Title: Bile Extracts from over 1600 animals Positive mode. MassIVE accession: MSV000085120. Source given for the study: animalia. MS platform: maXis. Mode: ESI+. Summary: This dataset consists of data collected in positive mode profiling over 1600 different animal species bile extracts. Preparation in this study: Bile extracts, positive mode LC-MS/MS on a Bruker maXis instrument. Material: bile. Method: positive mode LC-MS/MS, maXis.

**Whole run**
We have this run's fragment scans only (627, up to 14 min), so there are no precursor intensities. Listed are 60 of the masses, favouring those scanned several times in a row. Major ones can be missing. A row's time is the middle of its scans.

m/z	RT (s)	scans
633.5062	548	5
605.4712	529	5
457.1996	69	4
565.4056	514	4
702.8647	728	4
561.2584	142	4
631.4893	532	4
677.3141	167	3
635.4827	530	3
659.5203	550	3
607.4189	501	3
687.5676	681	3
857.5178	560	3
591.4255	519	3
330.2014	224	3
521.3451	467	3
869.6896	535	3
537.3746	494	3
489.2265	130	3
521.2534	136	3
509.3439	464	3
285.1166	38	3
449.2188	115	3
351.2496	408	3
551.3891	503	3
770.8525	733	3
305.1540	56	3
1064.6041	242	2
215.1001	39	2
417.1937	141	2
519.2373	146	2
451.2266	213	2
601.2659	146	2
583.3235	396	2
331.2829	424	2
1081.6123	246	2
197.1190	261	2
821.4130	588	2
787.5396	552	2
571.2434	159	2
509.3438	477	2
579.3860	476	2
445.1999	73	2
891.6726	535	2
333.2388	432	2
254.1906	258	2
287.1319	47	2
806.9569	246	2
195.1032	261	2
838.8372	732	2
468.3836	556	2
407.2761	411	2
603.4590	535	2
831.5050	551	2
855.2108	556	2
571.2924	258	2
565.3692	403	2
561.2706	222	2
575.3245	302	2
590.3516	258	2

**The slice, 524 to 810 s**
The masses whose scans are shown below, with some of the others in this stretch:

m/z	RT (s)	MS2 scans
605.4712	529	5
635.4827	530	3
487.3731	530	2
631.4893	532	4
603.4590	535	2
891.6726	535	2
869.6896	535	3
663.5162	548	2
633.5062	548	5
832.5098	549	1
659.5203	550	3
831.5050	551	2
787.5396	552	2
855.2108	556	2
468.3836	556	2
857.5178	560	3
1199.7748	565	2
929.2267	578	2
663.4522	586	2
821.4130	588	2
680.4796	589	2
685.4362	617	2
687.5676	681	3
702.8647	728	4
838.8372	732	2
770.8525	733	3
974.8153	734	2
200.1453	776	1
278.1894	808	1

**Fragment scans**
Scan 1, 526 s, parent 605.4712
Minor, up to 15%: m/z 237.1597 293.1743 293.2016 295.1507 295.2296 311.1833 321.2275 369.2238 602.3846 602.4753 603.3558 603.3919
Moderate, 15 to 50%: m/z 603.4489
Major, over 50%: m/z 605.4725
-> Tentative composition C35H66NaO6+. This scan alone may not settle the call.

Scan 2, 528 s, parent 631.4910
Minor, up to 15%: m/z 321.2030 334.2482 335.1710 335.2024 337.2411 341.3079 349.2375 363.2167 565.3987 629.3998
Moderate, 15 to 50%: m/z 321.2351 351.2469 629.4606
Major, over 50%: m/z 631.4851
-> Tentative composition C37H68NaO6+. This scan alone may not settle the call.

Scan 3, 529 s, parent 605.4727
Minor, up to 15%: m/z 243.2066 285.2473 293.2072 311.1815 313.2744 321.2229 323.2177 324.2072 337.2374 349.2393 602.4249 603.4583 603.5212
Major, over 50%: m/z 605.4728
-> Tentative composition C37H65O6+. This scan alone may not settle the call.

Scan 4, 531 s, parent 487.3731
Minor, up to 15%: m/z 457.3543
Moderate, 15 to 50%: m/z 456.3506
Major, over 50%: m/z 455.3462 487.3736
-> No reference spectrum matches. Tentative formulas, best first: C26H51N2O6+, score 0.21. Precursor loses CH4O to 455.3462.

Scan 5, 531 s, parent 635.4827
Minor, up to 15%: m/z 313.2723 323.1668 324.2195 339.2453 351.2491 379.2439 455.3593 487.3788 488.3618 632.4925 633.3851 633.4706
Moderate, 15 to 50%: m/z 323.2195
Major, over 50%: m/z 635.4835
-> C38H67O7+; most likely C38H66O7 as [M+H]+. No structure assigned. This ion alone may not settle the call.
Annotated peaks: m/z 635.4835 C38H67O7+ (precursor) | m/z 487.3788 C31H51O4+ | m/z 379.2439 C22H35O5+ | m/z 351.2491 C21H35O4+ | m/z 323.2195 C19H31O4+ | m/z 313.2723 C19H37O3+

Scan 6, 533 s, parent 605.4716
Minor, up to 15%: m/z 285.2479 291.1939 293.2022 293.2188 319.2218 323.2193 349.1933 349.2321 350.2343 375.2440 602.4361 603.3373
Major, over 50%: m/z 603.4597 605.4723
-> Tentative composition C35H66NaO6+. This scan alone may not settle the call.

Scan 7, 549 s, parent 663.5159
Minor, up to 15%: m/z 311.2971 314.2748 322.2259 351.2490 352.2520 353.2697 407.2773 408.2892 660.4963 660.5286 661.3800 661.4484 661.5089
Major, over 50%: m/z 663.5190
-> Tentative composition C38H72NaO7+. This scan alone may not settle the call.

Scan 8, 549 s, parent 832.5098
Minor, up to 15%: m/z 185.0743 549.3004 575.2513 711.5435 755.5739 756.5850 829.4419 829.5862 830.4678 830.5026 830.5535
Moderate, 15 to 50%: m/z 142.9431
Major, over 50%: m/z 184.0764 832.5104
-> Tentative composition C46H75NO10P+.

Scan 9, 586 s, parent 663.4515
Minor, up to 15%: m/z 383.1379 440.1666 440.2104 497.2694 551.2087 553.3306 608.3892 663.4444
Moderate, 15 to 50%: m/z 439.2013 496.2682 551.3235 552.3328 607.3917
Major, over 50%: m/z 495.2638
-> [M+H]+ of Tris(2,4-di-tert-butylphenyl)phosphate (C42H63O4P); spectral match. CC(C)(C)c1ccc(OP(=O)(Oc2ccc(C(C)(C)C)cc2C(C)(C)C)Oc2ccc(C(C)(C)C)cc2C(C)(C)C)c(C(C)(C)C)c1.
Annotated peaks: m/z 607.3917 C38H56O4P+ | m/z 495.2638 C30H40O4P+ | m/z 439.2013 C26H32O4P+ | m/z 383.1379 C22H24O4P+

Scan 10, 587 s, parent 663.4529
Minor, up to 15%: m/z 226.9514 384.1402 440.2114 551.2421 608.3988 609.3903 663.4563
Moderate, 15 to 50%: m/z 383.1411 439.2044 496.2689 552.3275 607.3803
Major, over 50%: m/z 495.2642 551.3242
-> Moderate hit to Tris(2,4-di-tert-butylphenyl)phosphate, CC(C)(C)c1ccc(OP(=O)(Oc2ccc(C(C)(C)C)cc2C(C)(C)C)Oc2ccc(C(C)(C)C)cc2C(C)(C)C)c(C(C)(C)C)c1; C42H63O4P as [M+H]+. The formula is firmer than the structure.
Annotated peaks: m/z 663.4563 C42H64O4P+ (precursor) | m/z 551.3242 C34H48O4P+ | m/z 495.2642 C30H40O4P+ | m/z 439.2044 C26H32O4P+ | m/z 383.1411 C22H24O4P+

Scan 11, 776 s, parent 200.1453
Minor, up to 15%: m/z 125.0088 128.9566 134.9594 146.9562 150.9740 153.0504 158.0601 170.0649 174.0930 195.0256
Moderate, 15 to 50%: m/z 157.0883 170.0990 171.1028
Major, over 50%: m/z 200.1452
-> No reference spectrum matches. No confident formula.

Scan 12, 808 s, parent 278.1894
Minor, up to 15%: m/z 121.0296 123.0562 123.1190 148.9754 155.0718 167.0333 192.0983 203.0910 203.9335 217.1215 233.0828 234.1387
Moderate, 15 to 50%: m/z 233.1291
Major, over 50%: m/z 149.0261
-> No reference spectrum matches. Tentative formulas, best first: C20H24N+, score 0.28.

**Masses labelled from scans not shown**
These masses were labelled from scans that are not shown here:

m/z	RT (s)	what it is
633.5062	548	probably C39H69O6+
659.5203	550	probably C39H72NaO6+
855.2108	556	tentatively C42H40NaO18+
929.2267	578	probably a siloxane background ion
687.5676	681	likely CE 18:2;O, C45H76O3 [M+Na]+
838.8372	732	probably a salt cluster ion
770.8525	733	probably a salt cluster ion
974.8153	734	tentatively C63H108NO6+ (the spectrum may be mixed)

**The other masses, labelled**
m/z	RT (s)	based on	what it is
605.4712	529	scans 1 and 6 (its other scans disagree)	tentatively C35H66NaO6+
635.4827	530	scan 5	probably C38H66O7 [M+H]+
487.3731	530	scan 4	unknown
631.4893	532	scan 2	tentatively C37H68NaO6+
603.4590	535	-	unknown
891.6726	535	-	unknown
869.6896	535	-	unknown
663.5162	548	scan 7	tentatively C38H72NaO7+
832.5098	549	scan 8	tentatively C46H75NO10P+
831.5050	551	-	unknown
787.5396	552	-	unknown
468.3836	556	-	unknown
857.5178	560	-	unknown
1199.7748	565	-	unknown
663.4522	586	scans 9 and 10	putatively Tris(2,4-di-tert-butylphenyl)phosphate, C42H63O4P [M+H]+, usually a lab contaminant
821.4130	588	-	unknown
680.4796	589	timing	probably [M+NH4]+ of the molecule that gives 663.4522 (putatively Tris(2,4-di-tert-butylphenyl)phosphate), usually a lab contaminant
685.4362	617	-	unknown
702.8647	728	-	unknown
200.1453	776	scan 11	unknown
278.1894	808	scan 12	unknown

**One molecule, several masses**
- At 586 s, 2 masses probably come from one molecule, putatively Tris(2,4-di-tert-butylphenyl)phosphate (C42H63O4P), usually a lab contaminant: 663.4522 [M+H]+ and 680.4796 [M+NH4]+.